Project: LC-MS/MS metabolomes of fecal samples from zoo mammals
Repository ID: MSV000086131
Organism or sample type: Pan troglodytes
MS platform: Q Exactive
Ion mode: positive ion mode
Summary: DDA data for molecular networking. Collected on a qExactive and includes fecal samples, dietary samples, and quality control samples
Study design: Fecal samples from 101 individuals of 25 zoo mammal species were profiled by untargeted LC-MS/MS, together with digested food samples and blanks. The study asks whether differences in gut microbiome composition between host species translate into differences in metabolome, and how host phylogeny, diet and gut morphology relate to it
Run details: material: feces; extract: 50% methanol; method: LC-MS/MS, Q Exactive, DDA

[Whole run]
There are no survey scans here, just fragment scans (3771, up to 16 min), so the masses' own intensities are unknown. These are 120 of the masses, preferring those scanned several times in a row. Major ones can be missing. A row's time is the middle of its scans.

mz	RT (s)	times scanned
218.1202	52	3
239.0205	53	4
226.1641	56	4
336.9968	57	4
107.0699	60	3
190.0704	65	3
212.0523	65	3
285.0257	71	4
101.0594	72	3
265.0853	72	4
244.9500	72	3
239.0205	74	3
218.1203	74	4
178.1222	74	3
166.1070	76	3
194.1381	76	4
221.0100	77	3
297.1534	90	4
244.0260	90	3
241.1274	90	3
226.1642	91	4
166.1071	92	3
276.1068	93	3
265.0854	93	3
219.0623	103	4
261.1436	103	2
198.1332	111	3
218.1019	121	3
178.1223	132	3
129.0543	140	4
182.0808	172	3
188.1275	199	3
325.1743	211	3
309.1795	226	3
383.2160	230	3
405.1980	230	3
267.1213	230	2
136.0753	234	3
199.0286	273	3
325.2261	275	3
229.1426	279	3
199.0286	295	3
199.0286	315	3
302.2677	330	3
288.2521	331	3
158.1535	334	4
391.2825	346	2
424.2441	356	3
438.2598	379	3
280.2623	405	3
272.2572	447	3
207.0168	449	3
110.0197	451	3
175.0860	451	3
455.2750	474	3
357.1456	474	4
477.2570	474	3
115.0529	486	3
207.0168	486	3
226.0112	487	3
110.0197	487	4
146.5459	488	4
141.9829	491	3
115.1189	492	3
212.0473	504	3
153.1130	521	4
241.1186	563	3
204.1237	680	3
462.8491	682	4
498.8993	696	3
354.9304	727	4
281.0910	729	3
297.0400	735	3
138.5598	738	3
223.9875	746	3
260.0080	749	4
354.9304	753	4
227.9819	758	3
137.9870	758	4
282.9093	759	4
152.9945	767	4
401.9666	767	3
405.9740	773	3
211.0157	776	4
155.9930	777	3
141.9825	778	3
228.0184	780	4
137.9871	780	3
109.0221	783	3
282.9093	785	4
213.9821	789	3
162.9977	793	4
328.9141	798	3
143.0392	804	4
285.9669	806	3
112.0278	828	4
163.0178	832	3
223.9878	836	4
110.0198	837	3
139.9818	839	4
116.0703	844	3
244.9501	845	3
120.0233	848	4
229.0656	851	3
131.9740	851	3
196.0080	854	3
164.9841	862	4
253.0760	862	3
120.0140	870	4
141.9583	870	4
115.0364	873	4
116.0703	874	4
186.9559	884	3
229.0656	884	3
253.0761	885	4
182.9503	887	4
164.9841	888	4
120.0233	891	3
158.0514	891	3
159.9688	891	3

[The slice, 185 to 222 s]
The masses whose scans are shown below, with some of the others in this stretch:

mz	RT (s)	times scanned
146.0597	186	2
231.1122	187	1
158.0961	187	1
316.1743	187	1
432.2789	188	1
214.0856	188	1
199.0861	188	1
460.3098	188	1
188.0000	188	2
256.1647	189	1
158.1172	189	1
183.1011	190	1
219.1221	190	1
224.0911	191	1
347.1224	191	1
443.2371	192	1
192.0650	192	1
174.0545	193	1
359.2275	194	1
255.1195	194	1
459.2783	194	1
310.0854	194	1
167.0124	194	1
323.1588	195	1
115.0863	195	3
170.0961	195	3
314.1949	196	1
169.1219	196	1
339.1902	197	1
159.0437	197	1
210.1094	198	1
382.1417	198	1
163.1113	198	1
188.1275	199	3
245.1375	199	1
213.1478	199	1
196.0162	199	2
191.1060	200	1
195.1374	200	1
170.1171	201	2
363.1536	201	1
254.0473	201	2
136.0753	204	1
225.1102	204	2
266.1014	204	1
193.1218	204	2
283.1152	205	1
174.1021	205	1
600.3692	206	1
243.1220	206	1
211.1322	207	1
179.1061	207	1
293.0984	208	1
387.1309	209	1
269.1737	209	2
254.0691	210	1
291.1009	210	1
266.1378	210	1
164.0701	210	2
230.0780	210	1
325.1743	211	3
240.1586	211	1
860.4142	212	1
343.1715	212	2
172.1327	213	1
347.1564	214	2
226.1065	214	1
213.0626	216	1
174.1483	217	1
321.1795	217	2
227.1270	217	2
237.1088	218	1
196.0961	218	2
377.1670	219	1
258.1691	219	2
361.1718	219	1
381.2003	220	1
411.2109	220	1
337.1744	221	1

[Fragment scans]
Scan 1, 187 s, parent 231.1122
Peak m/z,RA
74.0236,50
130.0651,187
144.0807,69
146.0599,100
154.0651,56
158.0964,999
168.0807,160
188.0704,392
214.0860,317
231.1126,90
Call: [M+H]+, C13H14N2O2, CC1NC(C(=O)O)Cc2c1[nH]c1ccccc21, Tetrahydroharman-3-carboxylic acid [level 2] Regioisomers cannot be ruled out by MS2. Compound class: Harmala alkaloids.
Assigned peaks:
  231.1126 precursor
  214.0860 C13H12NO2+ (NH3 lost)
  188.0704 C11H10NO2+ (C2H5N lost)
  168.0807 C12H10N+ (CH5NO2 lost)
  158.0964 C11H12N+ (C2H3NO2 lost)
  154.0651 C11H8N+ (C2H7NO2 lost)
  146.0599 C9H8NO+ (C4H7NO lost)
  144.0807 C10H10N+ (C3H5NO2 lost)
  130.0651 C9H8N+ indolylmethyl (quinolinium)
  74.0236 C2H4NO2+ (C11H11N lost)

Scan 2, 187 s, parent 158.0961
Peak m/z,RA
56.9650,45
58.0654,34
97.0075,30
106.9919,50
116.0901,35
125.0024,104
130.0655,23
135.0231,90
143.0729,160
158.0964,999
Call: Ion formula C11H12N+; adduct and structure open. Possibly formed in the source.

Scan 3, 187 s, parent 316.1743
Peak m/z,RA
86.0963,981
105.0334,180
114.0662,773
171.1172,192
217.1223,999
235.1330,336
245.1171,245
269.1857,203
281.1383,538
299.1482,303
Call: Ion formula C15H26NO6+; adduct and structure open. Estimated probability 0.99.
Assigned peaks:
  299.1482 C15H23O6+ (NH3 lost)
  281.1383 C15H21O5+ (H2O + NH3 lost)
  245.1171 C15H17O3+
  235.1330 C14H19O3+
  217.1223 C14H17O2+
  171.1172 C13H15+
  105.0334 C7H5O+

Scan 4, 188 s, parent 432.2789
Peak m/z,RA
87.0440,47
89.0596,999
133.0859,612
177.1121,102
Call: Likely Nonaethylene glycol, OCCOCCOCCOCCOCCOCCOCCOCCOCCO (C18H38O10, [M+NH4]+). Estimated probability 0.87. Class: Organooxygen compounds.
Assigned peaks:
  177.1121 C8H17O4+ (piece *CCOCCOCCOCCO)
  133.0859 C6H13O3+ (piece *CCOCCOCCO)
  89.0596 C4H9O2+ (piece *CCOCCO)
  87.0440 C4H7O2+
Ranked candidates for C18H38O10 [M+NH4]+:
  Nonaethylene glycol, OCCOCCOCCOCCOCCOCCOCCOCCOCCO, p=0.87
  not listed, p=0.13

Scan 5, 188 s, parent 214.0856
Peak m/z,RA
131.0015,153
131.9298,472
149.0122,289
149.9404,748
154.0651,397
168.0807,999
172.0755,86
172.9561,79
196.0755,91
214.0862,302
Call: Comes out with scan 1, and the two masses fit one molecule, C13H14N2O2, as [M+H]+ there and [M+H-NH3]+ here. So this ion is probably C13H12NO2+.

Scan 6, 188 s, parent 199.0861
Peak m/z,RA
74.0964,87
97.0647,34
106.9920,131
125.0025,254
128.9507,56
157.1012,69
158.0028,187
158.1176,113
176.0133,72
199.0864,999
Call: Small ions: 74.0964 C4H12N+. No confident formula. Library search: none.

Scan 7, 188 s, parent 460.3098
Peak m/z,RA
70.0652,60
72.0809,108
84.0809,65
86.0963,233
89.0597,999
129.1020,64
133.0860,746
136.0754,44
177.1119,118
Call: Ion formula probably C20H46NO10+. Estimated probability 0.88. Class: Organooxygen compounds.
Assigned peaks:
  177.1119 C8H17O4+
  133.0860 C6H13O3+
  89.0597 C4H9O2+

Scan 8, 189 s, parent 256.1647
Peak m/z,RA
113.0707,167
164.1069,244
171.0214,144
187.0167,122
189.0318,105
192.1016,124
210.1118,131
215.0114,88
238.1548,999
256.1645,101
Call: Ion formula probably C12H22N3O3+. Estimated probability 0.59.
Assigned peaks:
  256.1645 precursor
  238.1548 C12H20N3O2+ (H2O lost)
  210.1118 C11H16NO3+ (CH6N2 lost)
  192.1016 C11H14NO2+
  164.1069 C10H14NO+ (C2H8N2O2 lost)
  113.0707 C5H9N2O+ (C7H13NO2 lost)

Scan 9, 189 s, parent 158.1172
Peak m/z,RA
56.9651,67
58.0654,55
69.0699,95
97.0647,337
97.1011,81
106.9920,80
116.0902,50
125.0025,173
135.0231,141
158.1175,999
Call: Ion formula C8H16NO2+; adduct and structure open. This scan alone may not settle the call. Estimated probability 0.98.
Assigned peaks:
  158.1175 precursor
  97.1011 C7H13+ (CH3NO2 lost)
  97.0647 C6H9O+ (C2H7NO lost)
  69.0699 C5H9+ (C3H7NO2 lost)
  58.0654 C3H8N+ (C5H8O2 lost)

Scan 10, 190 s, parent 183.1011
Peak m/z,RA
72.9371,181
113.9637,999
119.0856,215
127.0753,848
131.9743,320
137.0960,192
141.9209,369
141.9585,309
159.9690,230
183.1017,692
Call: Ion formula C10H15O3+; adduct and structure open. This scan alone may not settle the call. Some main peaks are unassigned, so the spectrum may be mixed.

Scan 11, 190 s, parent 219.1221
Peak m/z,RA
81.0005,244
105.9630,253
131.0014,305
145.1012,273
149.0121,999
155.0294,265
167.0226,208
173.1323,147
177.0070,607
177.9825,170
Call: Ion formula probably C10H19O5+. Some main peaks are unassigned, so the spectrum may be mixed.

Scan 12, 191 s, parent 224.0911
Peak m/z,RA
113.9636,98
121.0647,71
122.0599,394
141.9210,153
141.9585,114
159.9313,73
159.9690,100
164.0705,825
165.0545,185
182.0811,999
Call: C11H14NO4+; most likely C11H13NO4 as [M+H]+. No structure assigned. Estimated probability 0.91.
Assigned peaks:
  182.0811 C9H12NO3+ (C2H2O lost)
  165.0545 C9H9O3+ (C2H5NO lost)
  164.0705 C9H10NO2+ (C2H4O2 lost)
  122.0599 C7H8NO+ (C4H6O3 lost)
  121.0647 C8H9O+ (C3H5NO3 lost)

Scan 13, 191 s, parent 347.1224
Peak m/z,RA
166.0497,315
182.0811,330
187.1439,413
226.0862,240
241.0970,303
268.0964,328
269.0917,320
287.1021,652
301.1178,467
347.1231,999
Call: Likely calcium adduct ion: CaC17H24N2OCl+. Estimated probability 0.57.

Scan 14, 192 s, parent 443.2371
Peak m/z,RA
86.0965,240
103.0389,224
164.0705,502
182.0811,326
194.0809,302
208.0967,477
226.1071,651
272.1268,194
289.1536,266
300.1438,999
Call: Candidate ion formulas, none certain: C21H35N2O8+ 0.52. Under C21H35N2O8+: assigned product ions: 300.1438 C14H22NO6+, 226.1071 C11H16NO4+, 208.0967 C11H14NO3+, 194.0809 C10H12NO3+, 182.0811 C9H12NO3+, 164.0705 C9H10NO2+, 103.0389 C4H7O3+, 86.0965 C5H12N+. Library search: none.

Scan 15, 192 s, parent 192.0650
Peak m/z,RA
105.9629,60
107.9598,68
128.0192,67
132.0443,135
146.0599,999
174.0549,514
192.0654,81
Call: Ion formula C10H10NO3+; adduct and structure open. Estimated probability 1.00.
Assigned peaks:
  192.0654 precursor
  174.0549 C10H8NO2+ (H2O lost)
  146.0599 C9H8NO+ (CH2O2 lost)
  132.0443 C8H6NO+ (C2H4O2 lost)

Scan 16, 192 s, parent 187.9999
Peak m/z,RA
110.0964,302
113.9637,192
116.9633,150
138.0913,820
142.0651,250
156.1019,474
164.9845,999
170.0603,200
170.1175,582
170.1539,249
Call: Likely iron adduct ion: FeC5H10NO3+. Estimated probability 0.90.

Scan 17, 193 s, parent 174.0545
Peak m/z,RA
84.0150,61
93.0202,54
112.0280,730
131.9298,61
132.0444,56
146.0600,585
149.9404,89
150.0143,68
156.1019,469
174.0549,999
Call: Ion formula probably C10H8NO2+.

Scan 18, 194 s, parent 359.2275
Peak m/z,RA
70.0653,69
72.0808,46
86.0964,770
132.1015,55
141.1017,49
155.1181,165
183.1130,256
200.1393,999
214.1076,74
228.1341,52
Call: Tentatively Asn-Ile-Leu, CCC(C)C(NC(=O)C(N)CC(N)=O)C(=O)NC(CC(C)C)C(=O)O or a related isomer (C16H30N4O5, [M+H]+). Estimated probability 0.52. Class: Polypeptides.
Assigned peaks:
  228.1341 C10H18N3O3+ (C6H13NO2 lost)
  214.1076 C10H16NO4+ (C6H15N3O lost)
  200.1393 C9H18N3O2+ (C7H13NO3 lost)
  183.1130 C9H15N2O2+ (C7H16N2O3 lost)
  155.1181 C8H15N2O+
  141.1017 C7H13N2O+
  132.1015 C6H14NO2+
  86.0964 C5H12N+
  72.0808 C4H10N+
  70.0653 C4H8N+

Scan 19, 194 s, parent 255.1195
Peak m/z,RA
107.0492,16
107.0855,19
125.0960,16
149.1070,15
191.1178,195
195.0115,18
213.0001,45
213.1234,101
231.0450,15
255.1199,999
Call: Small ions: 149.1070 C9H13N2+, 125.0960 C8H13O+. No confident formula. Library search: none.

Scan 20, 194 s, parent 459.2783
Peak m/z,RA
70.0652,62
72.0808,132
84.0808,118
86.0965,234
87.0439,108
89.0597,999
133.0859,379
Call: Small ions: 133.0859 C6H13O3+, 89.0597 C4H9O2+, 87.0439 C4H7O2+, 86.0965 C5H12N+, 84.0808 C5H10N+, 72.0808 C4H10N+, 70.0652 C4H8N+. Possible markers: 133.0859 (polyethylene glycol unit), 89.0597 (polyethylene glycol unit), 86.0965 (leucine or isoleucine immonium). No confident formula. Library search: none.

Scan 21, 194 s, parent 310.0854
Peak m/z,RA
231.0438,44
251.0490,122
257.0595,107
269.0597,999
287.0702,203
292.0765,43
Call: Candidate ion formulas, none certain: C21H12NO2+ 0.86. The first would be C21H11NO2 as [M+H]+. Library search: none.

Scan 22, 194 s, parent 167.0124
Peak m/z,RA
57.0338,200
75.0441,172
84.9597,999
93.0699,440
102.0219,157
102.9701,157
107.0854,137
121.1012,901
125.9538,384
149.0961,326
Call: Reads as inorganic or metal-containing ion. This scan alone may not settle the call. Estimated probability 0.78.

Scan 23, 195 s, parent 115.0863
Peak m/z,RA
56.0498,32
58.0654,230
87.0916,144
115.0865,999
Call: [M+H]+ of C5H10N2O; best candidate, uncertain: 1,3-Dimethyl-2-imidazolidinone, CN1CCN(C)C1=O. Estimated probability 0.68.
Assigned peaks:
  115.0865 precursor
  87.0916 C4H11N2+ (CO lost)
  58.0654 C3H8N+ (C2H3NO lost)
  56.0498 C3H6N+ (C2H5NO lost)
Ranked candidates for C5H10N2O [M+H]+:
  1,3-Dimethyl-2-imidazolidinone, CN1CCN(C)C1=O, p=0.68
  1-methylpiperazin-2-one, CN1CCNCC1=O, p=0.07
  not listed, p=0.25

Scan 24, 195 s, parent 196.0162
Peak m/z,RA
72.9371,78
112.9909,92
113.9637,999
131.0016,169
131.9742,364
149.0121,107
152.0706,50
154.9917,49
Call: Likely iron adduct ion: FeC6H10N3O+. Estimated probability 0.86.

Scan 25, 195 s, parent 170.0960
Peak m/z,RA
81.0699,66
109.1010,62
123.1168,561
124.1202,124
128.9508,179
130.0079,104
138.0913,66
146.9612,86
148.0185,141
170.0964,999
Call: Ion formula probably C12H12N+. This scan alone may not settle the call. Some main peaks are unassigned, so the spectrum may be mixed.

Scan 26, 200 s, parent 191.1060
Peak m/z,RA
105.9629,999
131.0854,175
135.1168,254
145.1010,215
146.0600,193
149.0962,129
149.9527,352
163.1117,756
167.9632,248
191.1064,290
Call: Ion formula probably C12H15O2+.

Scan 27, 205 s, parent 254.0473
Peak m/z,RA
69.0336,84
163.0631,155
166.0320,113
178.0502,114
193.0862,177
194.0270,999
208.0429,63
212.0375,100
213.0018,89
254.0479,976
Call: C11H12NO4S+; most likely C11H11NO4S as [M+H]+. No structure assigned. Estimated probability 0.72.
Assigned peaks:
  254.0479 precursor
  212.0375 C9H10NO3S+ (C2H2O lost)
  208.0429 C10H10NO2S+ (CH2O2 lost)
  194.0270 C9H8NO2S+ (C2H4O2 lost)
  178.0502 C9H8NO3+ (C2H4OS lost)
  166.0320 C8H8NOS+ (C3H4O3 lost)
  163.0631 C9H9NO2+•
  69.0336 C4H5O+ (C7H7NO3S lost)

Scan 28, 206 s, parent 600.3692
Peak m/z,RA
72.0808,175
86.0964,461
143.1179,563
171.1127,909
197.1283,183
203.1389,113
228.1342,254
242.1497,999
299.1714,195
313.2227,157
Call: C27H50N7O8+; most likely C27H49N7O8 as [M+H]+. No structure assigned. Estimated probability 0.92.
Assigned peaks:
  313.2227 C15H29N4O3+
  299.1714 C13H23N4O4+
  242.1497 C11H20N3O3+
  228.1342 C10H18N3O3+
  203.1389 C9H19N2O3+
  197.1283 C10H17N2O2+
  171.1127 C8H15N2O2+
  143.1179 C7H15N2O+
  86.0964 C5H12N+
  72.0808 C4H10N+

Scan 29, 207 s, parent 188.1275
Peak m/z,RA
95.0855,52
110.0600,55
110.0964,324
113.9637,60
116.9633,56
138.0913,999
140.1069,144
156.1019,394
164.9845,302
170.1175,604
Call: C9H18NO3+; most likely C9H17NO3 as [M+H]+. No structure assigned. Estimated probability 0.87.
Assigned peaks:
  170.1175 C9H16NO2+ (H2O lost)
  156.1019 C8H14NO2+ (CH4O lost)
  140.1069 C8H14NO+ (CH4O2 lost)
  138.0913 C8H12NO+
  110.0964 C7H12N+ (C2H6O3 lost)
  110.0600 C6H8NO+
  95.0855 C7H11+ (C2H7NO3 lost)

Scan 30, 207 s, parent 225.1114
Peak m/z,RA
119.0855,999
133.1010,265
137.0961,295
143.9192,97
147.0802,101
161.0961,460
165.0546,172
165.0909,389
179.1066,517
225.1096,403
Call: C12H17O4+; most likely C12H16O4 as [M+H]+. No structure assigned. Estimated probability 0.71.
Assigned peaks:
  225.1096 precursor
  179.1066 C11H15O2+ (CH2O2 lost)
  165.0909 C10H13O2+ (C2H4O2 lost)
  165.0546 C9H9O3+ (C3H8O lost)
  161.0961 C11H13O+ (CH2O2 + H2O lost)
  147.0802 C10H11O+ (C2H6O3 lost)
  137.0961 C9H13O+ (C3H4O3 lost)
  133.1010 C10H13+ (C2H4O4 lost)
  119.0855 C9H11+ (C3H6O4 lost)

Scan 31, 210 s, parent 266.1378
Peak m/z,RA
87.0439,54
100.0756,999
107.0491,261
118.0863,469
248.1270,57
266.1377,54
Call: Ion formula C14H20NO4+; adduct and structure open. Estimated probability 1.00.
Assigned peaks:
  266.1377 precursor
  118.0863 C5H12NO2+ (C9H8O2 lost)
  107.0491 C7H7O+ (C7H13NO3 lost)
  100.0756 C5H10NO+ (C9H10O3 lost)
  87.0439 C4H7O2+ (C10H13NO2 lost)

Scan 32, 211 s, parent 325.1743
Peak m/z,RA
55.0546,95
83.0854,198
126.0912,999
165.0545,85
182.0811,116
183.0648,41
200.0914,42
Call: Ion formula probably C16H25N2O5+. Estimated probability 0.58.
Assigned peaks:
  200.0914 C9H14NO4+ (C7H11NO lost)
  183.0648 C9H11O4+ (C7H14N2O lost)
  182.0811 C9H12NO3+ (C7H13NO2 lost)
  165.0545 C9H9O3+ (C7H16N2O2 lost)
  126.0912 C7H12NO+ (C9H13NO4 lost)
  83.0854 C6H11+
  55.0546 C4H7+

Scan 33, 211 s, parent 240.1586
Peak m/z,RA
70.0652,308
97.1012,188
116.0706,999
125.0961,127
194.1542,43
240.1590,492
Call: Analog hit: 3-hydroxylauroyl proline | CCCCCCCCCC(O)CC(=O)N1CCCC1C(=O)O | [M+H-H2O]+ | delta -56.0626 | -C4H8. That gives C13H22NO3+. The formula is firmer than the structure.
Assigned peaks:
  240.1590 precursor
  194.1542 C12H20NO+ (CH2O2 lost)
  125.0961 C8H13O+ (C5H9NO2 lost)
  116.0706 C5H10NO2+ (C8H12O lost)
  97.1012 C7H13+ (C6H9NO3 lost)
  70.0652 C4H8N+ (C9H14O3 lost)

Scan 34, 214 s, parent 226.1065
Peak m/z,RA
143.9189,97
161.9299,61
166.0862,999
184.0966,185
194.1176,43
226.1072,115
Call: C11H16NO4+; most likely C11H15NO4 as [M+H]+. No structure assigned. Estimated probability 0.86.
Assigned peaks:
  226.1072 precursor
  184.0966 C9H14NO3+ (C2H2O lost)
  166.0862 C9H12NO2+ (C2H4O2 lost)

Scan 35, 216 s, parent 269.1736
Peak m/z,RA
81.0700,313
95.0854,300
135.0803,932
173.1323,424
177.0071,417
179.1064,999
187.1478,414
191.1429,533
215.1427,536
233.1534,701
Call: Ion formula C15H25O4+; adduct and structure open. Estimated probability 1.00.
Assigned peaks:
  233.1534 C15H21O2+ (2 H2O lost)
  215.1427 C15H19O+ (3 H2O lost)
  191.1429 C13H19O+ (C2H6O3 lost)
  187.1478 C14H19+
  179.1064 C11H15O2+ (C4H10O2 lost)
  173.1323 C13H17+
  135.0803 C9H11O+ (C6H14O3 lost)
  95.0854 C7H11+ (C8H14O4 lost)
  81.0700 C6H9+ (C9H16O4 lost)

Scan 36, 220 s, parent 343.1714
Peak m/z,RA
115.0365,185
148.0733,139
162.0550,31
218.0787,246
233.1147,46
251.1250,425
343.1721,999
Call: Ion formula probably C15H28NaO7+. Estimated probability 0.51.
Assigned peaks:
  343.1721 precursor
  251.1250 C12H20NaO4+ (C3H8O3 lost)
  115.0365 C3H8NaO3+

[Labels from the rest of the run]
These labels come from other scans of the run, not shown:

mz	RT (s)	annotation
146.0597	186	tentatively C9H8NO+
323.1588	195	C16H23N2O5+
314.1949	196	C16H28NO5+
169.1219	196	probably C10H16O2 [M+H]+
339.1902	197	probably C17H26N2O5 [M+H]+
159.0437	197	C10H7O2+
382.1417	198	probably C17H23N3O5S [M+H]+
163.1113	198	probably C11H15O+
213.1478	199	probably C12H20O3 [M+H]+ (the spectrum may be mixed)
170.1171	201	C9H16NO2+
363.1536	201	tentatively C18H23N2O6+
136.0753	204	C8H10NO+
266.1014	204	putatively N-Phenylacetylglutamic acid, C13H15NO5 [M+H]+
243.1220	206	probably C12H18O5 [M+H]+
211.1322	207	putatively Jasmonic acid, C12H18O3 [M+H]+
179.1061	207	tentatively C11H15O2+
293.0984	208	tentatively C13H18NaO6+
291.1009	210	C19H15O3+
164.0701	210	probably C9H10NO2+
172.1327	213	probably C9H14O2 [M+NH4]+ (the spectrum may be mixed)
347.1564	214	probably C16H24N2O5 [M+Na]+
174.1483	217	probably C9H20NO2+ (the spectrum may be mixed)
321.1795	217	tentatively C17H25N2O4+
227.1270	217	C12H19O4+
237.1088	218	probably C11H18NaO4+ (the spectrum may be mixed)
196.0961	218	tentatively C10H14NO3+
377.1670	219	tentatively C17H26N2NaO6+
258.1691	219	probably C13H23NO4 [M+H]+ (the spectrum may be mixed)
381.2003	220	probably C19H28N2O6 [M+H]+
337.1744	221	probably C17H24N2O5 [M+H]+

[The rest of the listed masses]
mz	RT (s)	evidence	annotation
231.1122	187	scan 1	putatively Tetrahydroharman-3-carboxylic acid, C13H14N2O2 [M+H]+
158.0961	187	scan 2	probably C11H12N+
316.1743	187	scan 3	C15H26NO6+
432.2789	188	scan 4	likely Nonaethylene glycol, C18H38O10 [M+NH4]+, usually a lab contaminant
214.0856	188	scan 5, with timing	probably [M+H-NH3]+ of the molecule that gives 231.1122 (putatively Tetrahydroharman-3-carboxylic acid)
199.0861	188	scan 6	unlabelled
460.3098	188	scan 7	tentatively C20H46NO10+, in a PEG-type series, so probably a contaminant
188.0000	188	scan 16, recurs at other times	probably an iron adduct ion (perhaps background, or a peak's tail)
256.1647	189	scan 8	tentatively C12H22N3O3+
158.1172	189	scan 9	probably C8H16NO2+
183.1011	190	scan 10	probably C10H15O3+ (the spectrum may be mixed)
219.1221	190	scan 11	tentatively C10H19O5+ (the spectrum may be mixed)
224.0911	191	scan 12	probably C11H13NO4 [M+H]+
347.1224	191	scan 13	probably a calcium adduct ion
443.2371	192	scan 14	unlabelled
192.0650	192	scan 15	C10H10NO3+
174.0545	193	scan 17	tentatively C10H8NO2+
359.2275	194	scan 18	tentatively Asn-Ile-Leu or an isomer, C16H30N4O5 [M+H]+
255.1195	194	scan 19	unlabelled
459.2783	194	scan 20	unlabelled
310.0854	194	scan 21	unlabelled
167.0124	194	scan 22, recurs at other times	probably an inorganic or metal-containing ion (perhaps background, or a peak's tail)
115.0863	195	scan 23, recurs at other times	tentatively 1,3-Dimethyl-2-imidazolidinone, C5H10N2O [M+H]+ (perhaps background, or a peak's tail)
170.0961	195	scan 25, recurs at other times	tentatively C12H12N+ (the spectrum may be mixed) (perhaps background, or a peak's tail)
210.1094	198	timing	probably [M+Na]+ of the molecule that gives 188.1275 (C9H17NO3)
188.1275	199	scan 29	probably C9H17NO3 [M+H]+
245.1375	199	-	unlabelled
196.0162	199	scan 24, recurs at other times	probably an iron adduct ion (perhaps background, or a peak's tail)
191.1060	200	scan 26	tentatively C12H15O2+
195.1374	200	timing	probably [M+H-H2O]+ of the molecule that gives 213.1478 (C12H20O3)
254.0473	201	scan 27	probably C11H11NO4S [M+H]+
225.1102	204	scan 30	probably C12H16O4 [M+H]+
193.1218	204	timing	probably [M+H-H2O]+ of the molecule that gives 211.1322 (putatively Jasmonic acid)
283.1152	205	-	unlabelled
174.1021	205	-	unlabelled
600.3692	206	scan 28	probably C27H49N7O8 [M+H]+
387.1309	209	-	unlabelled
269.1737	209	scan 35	C15H25O4+
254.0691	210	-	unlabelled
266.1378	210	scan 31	C14H20NO4+
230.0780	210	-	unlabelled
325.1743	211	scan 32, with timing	probably [M+H]+ of the molecule that gives 347.1564 (C16H24N2O5)
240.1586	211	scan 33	C13H22NO3+
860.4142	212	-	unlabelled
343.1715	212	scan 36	tentatively C15H28NaO7+
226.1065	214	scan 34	probably C11H15NO4 [M+H]+
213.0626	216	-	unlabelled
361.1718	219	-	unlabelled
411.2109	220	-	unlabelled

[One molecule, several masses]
- At 187 s, 2 masses probably come from one molecule, putatively Tetrahydroharman-3-carboxylic acid (C13H14N2O2): 231.1122 [M+H]+ and 214.0856 [M+H-NH3]+.
- At 199 s, 2 masses probably come from one molecule, C9H17NO3: 188.1275 [M+H]+ and 210.1094 [M+Na]+.
- At 199 s, 2 masses probably come from one molecule, C12H20O3: 213.1478 [M+H]+ and 195.1374 [M+H-H2O]+.
- At 207 s, 2 masses probably come from one molecule, putatively Jasmonic acid (C12H18O3): 211.1322 [M+H]+ and 193.1218 [M+H-H2O]+.
- At 214 s, 2 masses probably come from one molecule, C16H24N2O5: 347.1564 [M+Na]+ and 325.1743 [M+H]+.